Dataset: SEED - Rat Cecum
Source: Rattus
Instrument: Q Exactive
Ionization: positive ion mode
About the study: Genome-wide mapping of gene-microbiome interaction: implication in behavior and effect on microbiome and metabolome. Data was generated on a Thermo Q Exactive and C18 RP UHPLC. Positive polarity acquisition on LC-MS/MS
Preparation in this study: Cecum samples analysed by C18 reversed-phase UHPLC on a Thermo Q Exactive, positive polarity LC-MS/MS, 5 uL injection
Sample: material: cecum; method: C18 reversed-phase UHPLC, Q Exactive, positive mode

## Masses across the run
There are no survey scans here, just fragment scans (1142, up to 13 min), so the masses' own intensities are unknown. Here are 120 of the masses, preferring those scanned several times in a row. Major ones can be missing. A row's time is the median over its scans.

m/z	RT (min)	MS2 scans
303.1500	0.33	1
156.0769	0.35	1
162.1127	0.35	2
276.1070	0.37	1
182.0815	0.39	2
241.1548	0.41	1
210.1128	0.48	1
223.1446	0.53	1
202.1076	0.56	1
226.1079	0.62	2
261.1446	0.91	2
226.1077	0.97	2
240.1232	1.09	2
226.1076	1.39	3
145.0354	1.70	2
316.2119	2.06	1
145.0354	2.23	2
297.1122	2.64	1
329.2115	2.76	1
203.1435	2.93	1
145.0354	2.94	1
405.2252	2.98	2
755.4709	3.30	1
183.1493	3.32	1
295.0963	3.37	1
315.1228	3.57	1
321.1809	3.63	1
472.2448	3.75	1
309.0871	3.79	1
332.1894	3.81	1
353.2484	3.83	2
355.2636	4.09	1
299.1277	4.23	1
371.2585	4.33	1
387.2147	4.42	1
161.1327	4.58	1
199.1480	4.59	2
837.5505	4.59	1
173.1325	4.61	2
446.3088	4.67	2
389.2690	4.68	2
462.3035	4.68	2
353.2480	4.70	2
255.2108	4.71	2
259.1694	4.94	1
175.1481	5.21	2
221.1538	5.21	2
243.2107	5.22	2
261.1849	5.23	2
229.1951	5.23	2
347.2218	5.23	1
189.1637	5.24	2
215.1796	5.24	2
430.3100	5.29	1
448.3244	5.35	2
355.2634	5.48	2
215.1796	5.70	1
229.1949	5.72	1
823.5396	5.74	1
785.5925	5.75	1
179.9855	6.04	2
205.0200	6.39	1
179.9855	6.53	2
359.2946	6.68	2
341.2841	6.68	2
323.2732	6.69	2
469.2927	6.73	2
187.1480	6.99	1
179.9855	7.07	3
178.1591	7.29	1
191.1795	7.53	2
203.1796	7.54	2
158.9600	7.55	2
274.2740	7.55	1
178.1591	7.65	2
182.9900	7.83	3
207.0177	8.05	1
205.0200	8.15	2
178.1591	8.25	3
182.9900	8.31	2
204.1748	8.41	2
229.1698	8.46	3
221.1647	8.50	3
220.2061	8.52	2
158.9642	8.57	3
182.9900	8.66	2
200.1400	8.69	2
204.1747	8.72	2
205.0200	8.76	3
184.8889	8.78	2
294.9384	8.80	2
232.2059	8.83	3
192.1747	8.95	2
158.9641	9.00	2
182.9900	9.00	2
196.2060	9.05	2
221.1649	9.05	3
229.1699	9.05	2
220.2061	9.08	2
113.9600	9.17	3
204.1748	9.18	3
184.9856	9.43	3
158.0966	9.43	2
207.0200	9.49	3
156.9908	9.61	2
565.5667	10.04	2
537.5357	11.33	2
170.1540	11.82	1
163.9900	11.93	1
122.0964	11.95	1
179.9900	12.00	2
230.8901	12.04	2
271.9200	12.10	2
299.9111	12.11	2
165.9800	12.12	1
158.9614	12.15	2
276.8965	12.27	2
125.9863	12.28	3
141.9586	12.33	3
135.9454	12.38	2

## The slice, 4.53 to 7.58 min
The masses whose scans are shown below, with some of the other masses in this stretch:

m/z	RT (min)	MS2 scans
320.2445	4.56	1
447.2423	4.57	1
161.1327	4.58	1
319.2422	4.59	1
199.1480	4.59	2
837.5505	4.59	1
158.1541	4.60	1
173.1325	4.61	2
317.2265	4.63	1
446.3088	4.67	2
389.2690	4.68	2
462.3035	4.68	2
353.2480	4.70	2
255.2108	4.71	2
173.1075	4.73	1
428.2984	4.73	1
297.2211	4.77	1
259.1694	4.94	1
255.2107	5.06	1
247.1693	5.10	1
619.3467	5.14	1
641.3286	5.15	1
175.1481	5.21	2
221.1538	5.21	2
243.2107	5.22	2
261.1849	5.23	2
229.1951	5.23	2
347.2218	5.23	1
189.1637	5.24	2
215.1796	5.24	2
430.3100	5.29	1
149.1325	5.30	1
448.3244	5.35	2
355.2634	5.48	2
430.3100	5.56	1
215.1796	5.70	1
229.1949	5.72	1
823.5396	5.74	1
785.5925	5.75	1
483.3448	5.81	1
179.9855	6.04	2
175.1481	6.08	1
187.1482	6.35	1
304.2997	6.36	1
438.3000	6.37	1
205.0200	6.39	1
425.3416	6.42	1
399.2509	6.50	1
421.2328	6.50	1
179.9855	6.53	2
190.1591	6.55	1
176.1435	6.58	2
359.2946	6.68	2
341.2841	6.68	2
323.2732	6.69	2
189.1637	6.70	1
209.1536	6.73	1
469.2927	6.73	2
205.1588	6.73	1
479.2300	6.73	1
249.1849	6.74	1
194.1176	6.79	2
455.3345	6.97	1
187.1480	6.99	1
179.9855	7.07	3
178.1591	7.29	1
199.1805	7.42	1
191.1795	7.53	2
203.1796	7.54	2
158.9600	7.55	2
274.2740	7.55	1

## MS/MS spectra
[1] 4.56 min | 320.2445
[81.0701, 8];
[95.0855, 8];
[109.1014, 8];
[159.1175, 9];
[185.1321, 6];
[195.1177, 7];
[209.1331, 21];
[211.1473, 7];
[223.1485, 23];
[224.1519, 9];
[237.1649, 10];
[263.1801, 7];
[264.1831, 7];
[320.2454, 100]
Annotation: Mass differences fit C4H8 to 264.1831. Small ions: 109.1014 C8H13+, 95.0855 C7H11+, 81.0701 C6H9+.

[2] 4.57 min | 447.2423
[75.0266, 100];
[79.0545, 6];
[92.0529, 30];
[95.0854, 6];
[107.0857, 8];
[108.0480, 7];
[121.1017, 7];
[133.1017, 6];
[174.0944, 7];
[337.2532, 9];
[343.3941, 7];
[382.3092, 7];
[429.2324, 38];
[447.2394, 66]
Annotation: Ranked ion formulas (unconfirmed): C23H35N4O3S+ 0.23. Mass differences fit H2O to 429.2324. Small ions: 133.1017 C10H13+, 121.1017 C9H13+, 107.0857 C8H11+, 95.0854 C7H11+, 79.0545 C6H7+.

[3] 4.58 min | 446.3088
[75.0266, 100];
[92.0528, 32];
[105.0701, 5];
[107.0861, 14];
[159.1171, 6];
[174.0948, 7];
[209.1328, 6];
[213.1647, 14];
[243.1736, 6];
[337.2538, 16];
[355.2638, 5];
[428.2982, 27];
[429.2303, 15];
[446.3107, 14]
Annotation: Ion formula probably C27H44NO2S+.
Annotated peaks: 75.0266: C3H7S+; 92.0528: C3H10NS+; 105.0701: C8H9+; 107.0861: C8H11+; 159.1171: C12H15+; 174.0948: C8H16NOS+; 209.1328: C16H17+; 213.1647: C16H21+; 243.1736: C17H23O+; 337.2538: C24H33O+; 355.2638: C24H35O2+ (loss of C3H9NS); 428.2982: C27H42NOS+ (loss of H2O); 446.3107: C27H44NO2S+ (precursor)
Ranked candidates for C27H45NO3S [M+H-H2O]+: CSCCNC(=O)CCC(C)C1CCC2C3C(=O)CC4CC(O)CCC4(C)C3CCC12C (in silico), p=14%; not listed, p=86%

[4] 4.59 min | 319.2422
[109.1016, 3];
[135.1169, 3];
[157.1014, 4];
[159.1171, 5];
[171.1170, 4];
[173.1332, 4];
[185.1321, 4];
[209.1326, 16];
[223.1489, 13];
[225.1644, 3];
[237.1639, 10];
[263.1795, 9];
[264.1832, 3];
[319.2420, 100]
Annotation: Ion formula probably C24H31+. This scan alone may not settle the call.
Annotated peaks: 109.1016: C8H13+; 135.1169: C10H15+; 157.1014: C12H13+; 159.1171: C12H15+; 171.1170: C13H15+; 173.1332: C13H17+; 185.1321: C14H17+; 209.1326: C16H17+; 223.1489: C17H19+ (loss of C7H12); 225.1644: C17H21+ (loss of C7H10); 237.1639: C18H21+ (loss of C6H10); 263.1795: C20H23+ (loss of C4H8); 319.2420: C24H31+ (precursor)

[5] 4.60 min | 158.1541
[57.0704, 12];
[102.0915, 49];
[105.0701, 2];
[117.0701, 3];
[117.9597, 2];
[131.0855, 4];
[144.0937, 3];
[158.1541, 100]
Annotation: C9H20NO+; most likely C9H19NO as [M+H]+. No structure assigned. This scan alone may not settle the call.
Annotated peaks: 57.0704: C4H9+; 102.0915: C5H12NO+ (loss of C4H8); 158.1541: C9H20NO+ (precursor)

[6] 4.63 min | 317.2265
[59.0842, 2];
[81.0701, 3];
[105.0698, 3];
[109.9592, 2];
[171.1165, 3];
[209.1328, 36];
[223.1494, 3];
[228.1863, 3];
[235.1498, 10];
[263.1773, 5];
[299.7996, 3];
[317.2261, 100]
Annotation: Ion formula probably C24H29+.
Annotated peaks: 81.0701: C6H9+; 105.0698: C8H9+; 171.1165: C13H15+; 209.1328: C16H17+; 317.2261: C24H29+ (precursor)

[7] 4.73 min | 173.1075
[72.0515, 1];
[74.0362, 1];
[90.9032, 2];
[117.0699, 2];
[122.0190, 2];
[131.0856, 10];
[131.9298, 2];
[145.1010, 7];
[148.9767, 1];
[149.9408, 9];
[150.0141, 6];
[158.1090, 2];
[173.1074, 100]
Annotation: Ion formula C11H13N2+; adduct and structure open. This scan alone may not settle the call.

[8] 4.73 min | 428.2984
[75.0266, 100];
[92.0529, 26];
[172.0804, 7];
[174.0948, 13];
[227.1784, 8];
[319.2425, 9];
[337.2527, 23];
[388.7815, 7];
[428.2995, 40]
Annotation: Ion formula probably C27H42NOS+. This ion alone may not settle the call.
Annotated peaks: 75.0266: C3H7S+; 92.0529: C3H10NS+; 174.0948: C8H16NOS+; 319.2425: C24H31+; 337.2527: C24H33O+ (loss of C3H9NS); 428.2995: C27H42NOS+ (precursor)

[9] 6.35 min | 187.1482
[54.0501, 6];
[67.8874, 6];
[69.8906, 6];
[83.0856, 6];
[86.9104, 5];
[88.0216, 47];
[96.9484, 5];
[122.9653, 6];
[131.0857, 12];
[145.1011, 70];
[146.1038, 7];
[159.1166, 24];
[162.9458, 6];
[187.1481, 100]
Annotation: Ion formula C14H19+; adduct and structure open. May be an in-source fragment.
Annotated peaks: 83.0856: C6H11+; 131.0857: C10H11+ (loss of C4H8); 145.1011: C11H13+ (loss of C3H6); 159.1166: C12H15+ (loss of C2H4); 187.1481: C14H19+ (precursor)

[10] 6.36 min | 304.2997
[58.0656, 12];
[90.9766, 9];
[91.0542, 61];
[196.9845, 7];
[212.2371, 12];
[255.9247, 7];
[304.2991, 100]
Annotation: [M]+ of C21H38N: Benzododecinium, CCCCCCCCCCCC[N+](C)(C)Cc1ccccc1, or an isomer much like it. Class: Benzene and substituted derivatives.
Annotated peaks: 58.0656: C3H8N+; 91.0542: C7H7+; 212.2371: C14H30N+ (loss of C7H8); 304.2991: C21H38N+ (precursor)

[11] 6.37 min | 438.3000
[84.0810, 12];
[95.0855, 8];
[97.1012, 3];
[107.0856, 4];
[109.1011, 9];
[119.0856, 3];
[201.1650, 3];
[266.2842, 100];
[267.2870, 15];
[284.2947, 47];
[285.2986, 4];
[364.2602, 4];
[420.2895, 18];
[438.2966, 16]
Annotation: Lipid LPE O-16:1 (C21H44NO6P, [M+H]+); chains and positions are not fixed.
Annotated peaks: 84.0810: C5H10N+; 95.0855: C7H11+; 109.1011: C8H13+; 266.2842: C18H36N+; 284.2947: C18H38NO+; 438.2966: C21H45NO6P+ (precursor)

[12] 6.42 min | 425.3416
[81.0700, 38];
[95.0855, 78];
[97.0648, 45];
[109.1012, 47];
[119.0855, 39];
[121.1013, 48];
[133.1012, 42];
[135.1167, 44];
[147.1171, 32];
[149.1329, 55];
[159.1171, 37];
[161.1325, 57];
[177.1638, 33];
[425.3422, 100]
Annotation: Ion formula C29H45O2+; adduct and structure open.
Annotated peaks: 81.0700: C6H9+; 95.0855: C7H11+; 97.0648: C6H9O+; 109.1012: C8H13+; 119.0855: C9H11+; 121.1013: C9H13+; 133.1012: C10H13+; 135.1167: C10H15+; 147.1171: C11H15+; 149.1329: C11H17+; 159.1171: C12H15+; 161.1325: C12H17+; 177.1638: C13H21+; 425.3422: C29H45O2+ (precursor)

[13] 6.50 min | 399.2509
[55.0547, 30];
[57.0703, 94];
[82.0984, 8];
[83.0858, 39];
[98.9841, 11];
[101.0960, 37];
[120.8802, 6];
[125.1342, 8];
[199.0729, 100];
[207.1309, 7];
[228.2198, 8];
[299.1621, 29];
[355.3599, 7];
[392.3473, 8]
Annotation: Tri(butoxyethyl)phosphate, CCCCOCCOP(=O)(OCCOCCCC)OCCOCCCC; C18H39O7P, [M+H]+. No standard was run. Class: Organic phosphoric acids and derivatives.
Annotated peaks: 55.0547: C4H7+; 57.0703: C4H9+ (piece *CCCC); 83.0858: C6H11+; 98.9841: H4O4P+; 101.0960: C6H13O+ (piece *CCOCCCC); 199.0729: C6H16O5P+; 299.1621: C12H28O6P+ (piece *OP(=O)(OCCOCCCC)OCCOCCCC)
Ranked candidates for C18H39O7P [M+H]+: Tri(butoxyethyl)phosphate, CCCCOCCOP(=O)(OCCOCCCC)OCCOCCCC, p=95%; not listed, p=5%

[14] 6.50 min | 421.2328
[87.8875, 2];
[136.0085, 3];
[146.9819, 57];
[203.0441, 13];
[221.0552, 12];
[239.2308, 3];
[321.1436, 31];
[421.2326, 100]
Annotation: Comes out with scan 13, and together they fit one molecule, C18H39O7P, as [M+H]+ there and [M+Na]+ here. So this ion is probably C18H39NaO7P+.
Annotated peaks: 146.9819: C2H5NaO4P+; 203.0441: C6H13NaO4P+; 221.0552: C6H15NaO5P+; 321.1436: C12H27NaO6P+; 421.2326: C18H39NaO7P+ (precursor)
Ranked candidates for C18H39O7P [M+Na]+: Tri(butoxyethyl)phosphate, CCCCOCCOP(=O)(OCCOCCCC)OCCOCCCC, p=17%; not listed, p=83%

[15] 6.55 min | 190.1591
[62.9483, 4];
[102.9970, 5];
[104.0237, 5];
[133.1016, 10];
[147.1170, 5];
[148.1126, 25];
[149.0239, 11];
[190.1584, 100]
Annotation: Ion formula C13H20N+; adduct and structure open.
Annotated peaks: 133.1016: C10H13+ (loss of C3H7N); 147.1170: C11H15+ (loss of C2H5N); 148.1126: C10H14N+ (loss of C3H6); 190.1584: C13H20N+ (precursor)

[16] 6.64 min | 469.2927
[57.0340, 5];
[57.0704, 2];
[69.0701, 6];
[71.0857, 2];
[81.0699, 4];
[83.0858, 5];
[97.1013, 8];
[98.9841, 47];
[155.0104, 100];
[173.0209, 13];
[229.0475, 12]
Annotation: Lipid LPG O-16:1 (C22H45O8P, [M+H]+); chains and positions are not fixed.
Annotated peaks: 57.0340: C3H5O+; 69.0701: C5H9+; 81.0699: C6H9+; 83.0858: C6H11+; 97.1013: C7H13+; 98.9841: H4O4P+; 155.0104: C3H8O5P+; 173.0209: C3H10O6P+; 229.0475: C6H14O7P+

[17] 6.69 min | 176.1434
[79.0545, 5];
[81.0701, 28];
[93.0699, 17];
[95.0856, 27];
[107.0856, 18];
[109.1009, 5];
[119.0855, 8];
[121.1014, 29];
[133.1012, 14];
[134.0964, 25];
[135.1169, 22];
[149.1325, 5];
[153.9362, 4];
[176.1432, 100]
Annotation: Ion formula C12H18N+; adduct and structure open.
Annotated peaks: 79.0545: C6H7+ (loss of C6H11N); 81.0701: C6H9+ (loss of C6H9N); 93.0699: C7H9+ (loss of C5H9N); 95.0856: C7H11+ (loss of C5H7N); 107.0856: C8H11+ (loss of C4H7N); 109.1009: C8H13+ (loss of C4H5N); 119.0855: C9H11+ (loss of C3H7N); 121.1014: C9H13+ (loss of C3H5N); 133.1012: C10H13+ (loss of C2H5N); 134.0964: C9H12N+ (loss of C3H6); 135.1169: C10H15+ (loss of C2H3N); 149.1325: C11H17+ (loss of HCN); 176.1432: C12H18N+ (precursor)

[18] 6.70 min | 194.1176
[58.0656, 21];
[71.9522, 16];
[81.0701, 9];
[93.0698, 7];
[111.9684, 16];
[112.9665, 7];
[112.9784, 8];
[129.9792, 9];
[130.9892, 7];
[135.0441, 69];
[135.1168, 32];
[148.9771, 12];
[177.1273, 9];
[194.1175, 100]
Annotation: Ion formula C11H16NO2+; adduct and structure open.
Annotated peaks: 58.0656: C3H8N+; 81.0701: C6H9+; 93.0698: C7H9+; 135.0441: C8H7O2+ (loss of C3H9N); 135.1168: C10H15+ (loss of CHNO2); 194.1175: C11H16NO2+ (precursor)

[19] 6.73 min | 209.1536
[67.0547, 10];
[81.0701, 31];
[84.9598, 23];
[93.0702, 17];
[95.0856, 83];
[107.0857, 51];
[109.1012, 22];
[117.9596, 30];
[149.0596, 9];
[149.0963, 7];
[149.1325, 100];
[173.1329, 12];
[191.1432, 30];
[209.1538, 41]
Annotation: Ion formula C13H21O2+; adduct and structure open.
Annotated peaks: 67.0547: C5H7+; 81.0701: C6H9+; 93.0702: C7H9+; 95.0856: C7H11+; 107.0857: C8H11+; 109.1012: C8H13+; 149.0963: C10H13O+ (loss of C3H8O); 149.1325: C11H17+ (loss of C2H4O2); 173.1329: C13H17+ (loss of 2 H2O); 191.1432: C13H19O+ (loss of H2O); 209.1538: C13H21O2+ (precursor)

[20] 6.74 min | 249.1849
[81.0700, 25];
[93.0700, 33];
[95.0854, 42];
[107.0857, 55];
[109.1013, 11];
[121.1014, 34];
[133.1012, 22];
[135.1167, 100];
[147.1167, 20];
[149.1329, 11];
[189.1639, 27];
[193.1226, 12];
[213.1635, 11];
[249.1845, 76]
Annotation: Ion formula C16H25O2+; adduct and structure open.
Annotated peaks: 81.0700: C6H9+; 93.0700: C7H9+; 95.0854: C7H11+; 107.0857: C8H11+; 109.1013: C8H13+; 121.1014: C9H13+; 133.1012: C10H13+; 135.1167: C10H15+; 147.1167: C11H15+; 149.1329: C11H17+; 189.1639: C14H21+ (loss of C2H4O2); 193.1226: C12H17O2+ (loss of C4H8); 213.1635: C16H21+ (loss of 2 H2O); 249.1845: C16H25O2+ (precursor)

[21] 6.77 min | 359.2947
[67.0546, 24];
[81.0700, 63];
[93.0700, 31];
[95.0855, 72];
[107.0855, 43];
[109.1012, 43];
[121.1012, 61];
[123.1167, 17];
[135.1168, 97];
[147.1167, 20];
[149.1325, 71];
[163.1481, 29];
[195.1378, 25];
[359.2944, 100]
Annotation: Lithocholic acid, C24H40O3, [M+H-H2O]+, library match (level 2). SMILES CC(CCC(=O)O)C1CCC2C3CCC4CC(O)CCC4(C)C3CCC12C. Belongs to Lipids and lipid-like molecules > Steroids and steroid derivatives.
Annotated peaks: 67.0546: C5H7+; 81.0700: C6H9+; 93.0700: C7H9+; 95.0855: C7H11+; 107.0855: C8H11+; 109.1012: C8H13+; 121.1012: C9H13+; 123.1167: C9H15+; 135.1168: C10H15+; 147.1167: C11H15+; 149.1325: C11H17+; 163.1481: C12H19+; 195.1378: C12H19O2+; 359.2944: C24H39O2+ (precursor)

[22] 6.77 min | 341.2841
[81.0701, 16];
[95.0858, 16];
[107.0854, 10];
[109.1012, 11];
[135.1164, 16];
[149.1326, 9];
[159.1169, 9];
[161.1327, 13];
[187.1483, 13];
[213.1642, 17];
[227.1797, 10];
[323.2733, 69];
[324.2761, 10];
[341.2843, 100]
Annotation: Ion formula C24H37O+; adduct and structure open.
Annotated peaks: 81.0701: C6H9+; 95.0858: C7H11+; 107.0854: C8H11+; 109.1012: C8H13+; 135.1164: C10H15+; 149.1326: C11H17+; 159.1169: C12H15+; 161.1327: C12H17+; 187.1483: C14H19+; 213.1642: C16H21+; 227.1797: C17H23+; 323.2733: C24H35+ (loss of H2O); 341.2843: C24H37O+ (precursor)
Ranked candidates: CC(CCC=O)C1CCC2C3CCC4CC(O)CCC4(C)C3=CCC12C as [M+H-H2O]+, p=4%; CC(=O)CCCC1CCC2C3CC=C4CC(O)CCC4(C)C3CCC12C as [M+H-H2O]+, p=3%; Lithocholic acid, CC(CCC(=O)O)C1CCC2C3CCC4CC(O)CCC4(C)C3CCC12C as [M+H-2H2O]+, p=3%; not listed, p=90%

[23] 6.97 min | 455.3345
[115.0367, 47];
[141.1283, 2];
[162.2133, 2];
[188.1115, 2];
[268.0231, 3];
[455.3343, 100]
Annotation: Ion formula C24H48NaO6+; adduct and structure open.
Annotated peaks: 115.0367: C3H8NaO3+; 141.1283: C9H17O+; 455.3343: C24H48NaO6+ (precursor)

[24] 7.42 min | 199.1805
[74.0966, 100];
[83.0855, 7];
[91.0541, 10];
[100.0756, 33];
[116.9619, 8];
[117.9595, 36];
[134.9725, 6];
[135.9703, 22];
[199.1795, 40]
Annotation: C11H23N2O+; most likely C11H22N2O as [M+H]+. No structure assigned. Class: Organic carbonic acids and derivatives.
Annotated peaks: 74.0966: C4H12N+; 83.0855: C6H11+; 91.0541: C7H7+; 100.0756: C5H10NO+ (loss of C6H13N); 199.1795: C11H23N2O+ (precursor)
Ranked candidates for C11H22N2O [M+H]+: 3-cyclohexyl-1,1-diethylurea, CCN(CC)C(=O)NC1CCCCC1, p=38%; not listed, p=62%

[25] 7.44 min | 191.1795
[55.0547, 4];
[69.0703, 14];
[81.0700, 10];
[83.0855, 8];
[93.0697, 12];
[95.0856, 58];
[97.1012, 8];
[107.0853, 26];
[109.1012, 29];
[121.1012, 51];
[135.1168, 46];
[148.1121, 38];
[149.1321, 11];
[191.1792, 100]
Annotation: Ion formula C14H23+; adduct and structure open.
Annotated peaks: 55.0547: C4H7+; 69.0703: C5H9+; 81.0700: C6H9+; 83.0855: C6H11+; 93.0697: C7H9+ (loss of C7H14); 95.0856: C7H11+ (loss of C7H12); 97.1012: C7H13+ (loss of C7H10); 107.0853: C8H11+ (loss of C6H12); 109.1012: C8H13+ (loss of C6H10); 121.1012: C9H13+ (loss of C5H10); 135.1168: C10H15+ (loss of C4H8); 149.1321: C11H17+ (loss of C3H6); 191.1792: C14H23+ (precursor)

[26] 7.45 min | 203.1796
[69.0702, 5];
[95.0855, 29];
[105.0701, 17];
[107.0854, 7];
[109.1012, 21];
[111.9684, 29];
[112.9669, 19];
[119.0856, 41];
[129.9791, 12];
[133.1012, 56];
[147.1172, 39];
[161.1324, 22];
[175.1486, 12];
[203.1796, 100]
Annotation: Ion formula C15H23+; adduct and structure open.
Annotated peaks: 69.0702: C5H9+; 95.0855: C7H11+; 105.0701: C8H9+ (loss of C7H14); 107.0854: C8H11+ (loss of C7H12); 109.1012: C8H13+ (loss of C7H10); 119.0856: C9H11+ (loss of C6H12); 133.1012: C10H13+ (loss of C5H10); 147.1172: C11H15+ (loss of C4H8); 161.1324: C12H17+ (loss of C3H6); 175.1486: C13H19+ (loss of C2H4); 203.1796: C15H23+ (precursor)

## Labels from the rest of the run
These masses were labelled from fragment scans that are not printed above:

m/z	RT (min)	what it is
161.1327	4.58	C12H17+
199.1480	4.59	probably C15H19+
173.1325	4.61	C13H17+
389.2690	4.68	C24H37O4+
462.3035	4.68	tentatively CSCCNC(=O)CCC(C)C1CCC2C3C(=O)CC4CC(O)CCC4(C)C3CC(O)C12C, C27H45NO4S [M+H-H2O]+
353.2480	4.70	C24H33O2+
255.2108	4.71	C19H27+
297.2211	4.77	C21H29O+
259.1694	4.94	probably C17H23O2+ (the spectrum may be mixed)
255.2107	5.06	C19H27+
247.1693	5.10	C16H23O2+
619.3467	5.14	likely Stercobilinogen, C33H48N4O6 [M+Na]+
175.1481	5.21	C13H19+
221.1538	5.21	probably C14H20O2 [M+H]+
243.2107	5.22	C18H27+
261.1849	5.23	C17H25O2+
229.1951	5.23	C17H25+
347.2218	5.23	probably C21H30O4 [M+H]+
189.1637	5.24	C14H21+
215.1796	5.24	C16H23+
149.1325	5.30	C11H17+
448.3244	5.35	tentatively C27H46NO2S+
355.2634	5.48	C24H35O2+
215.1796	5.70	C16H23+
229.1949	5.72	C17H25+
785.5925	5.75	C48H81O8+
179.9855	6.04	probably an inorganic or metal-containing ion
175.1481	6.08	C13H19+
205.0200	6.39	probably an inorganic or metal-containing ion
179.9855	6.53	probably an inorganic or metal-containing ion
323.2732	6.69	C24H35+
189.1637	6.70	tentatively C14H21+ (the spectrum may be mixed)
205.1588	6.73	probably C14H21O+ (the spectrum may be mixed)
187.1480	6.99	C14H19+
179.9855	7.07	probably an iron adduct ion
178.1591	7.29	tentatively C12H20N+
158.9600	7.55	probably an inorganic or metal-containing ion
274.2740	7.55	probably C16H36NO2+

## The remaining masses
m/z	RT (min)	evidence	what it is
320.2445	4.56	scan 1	no label
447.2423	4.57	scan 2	no label
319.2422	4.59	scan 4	tentatively C24H31+
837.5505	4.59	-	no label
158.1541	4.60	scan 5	probably C9H19NO [M+H]+
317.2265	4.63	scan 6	tentatively C24H29+
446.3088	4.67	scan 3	tentatively C27H44NO2S+
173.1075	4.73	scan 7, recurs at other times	probably C11H13N2+ (perhaps background, or a peak's tail)
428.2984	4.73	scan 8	tentatively C27H42NOS+
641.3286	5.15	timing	probably [M+2Na-H]+ of the molecule that gives 619.3467 (likely Stercobilinogen)
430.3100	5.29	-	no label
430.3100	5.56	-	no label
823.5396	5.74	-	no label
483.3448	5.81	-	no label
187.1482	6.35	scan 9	C14H19+
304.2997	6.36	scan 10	Benzododecinium or an isomer, C21H38N [M]+, usually a lab contaminant
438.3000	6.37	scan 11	LPE O-16:1, C21H44NO6P [M+H]+
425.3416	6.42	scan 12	C29H45O2+
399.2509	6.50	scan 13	Tri(butoxyethyl)phosphate, C18H39O7P [M+H]+, usually a lab contaminant
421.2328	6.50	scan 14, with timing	probably [M+Na]+ of the molecule that gives 399.2509 (Tri(butoxyethyl)phosphate), usually a lab contaminant
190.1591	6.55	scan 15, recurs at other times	C13H20N+ (perhaps background, or a peak's tail)
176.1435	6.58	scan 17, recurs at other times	C12H18N+ (perhaps background, or a peak's tail)
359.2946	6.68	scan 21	putatively Lithocholic acid, C24H40O3 [M+H-H2O]+
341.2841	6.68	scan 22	C24H37O+
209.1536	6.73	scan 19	C13H21O2+
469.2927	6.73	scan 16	LPG O-16:1, C22H45O8P [M+H]+
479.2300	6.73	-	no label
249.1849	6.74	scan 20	C16H25O2+
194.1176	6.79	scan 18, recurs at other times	C11H16NO2+ (perhaps background, or a peak's tail)
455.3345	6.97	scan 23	C24H48NaO6+
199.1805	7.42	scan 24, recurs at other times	probably C11H22N2O [M+H]+ (perhaps background, or a peak's tail)
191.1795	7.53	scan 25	C14H23+
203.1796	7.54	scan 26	C15H23+

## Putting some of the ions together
- At 5.14 min, 2 masses probably come from one molecule, likely Stercobilinogen (C33H48N4O6): 619.3467 [M+Na]+ and 641.3286 [M+2Na-H]+.
- At 6.50 min, 2 masses probably come from one molecule, Tri(butoxyethyl)phosphate (C18H39O7P), usually a lab contaminant: 399.2509 [M+H]+ and 421.2328 [M+Na]+.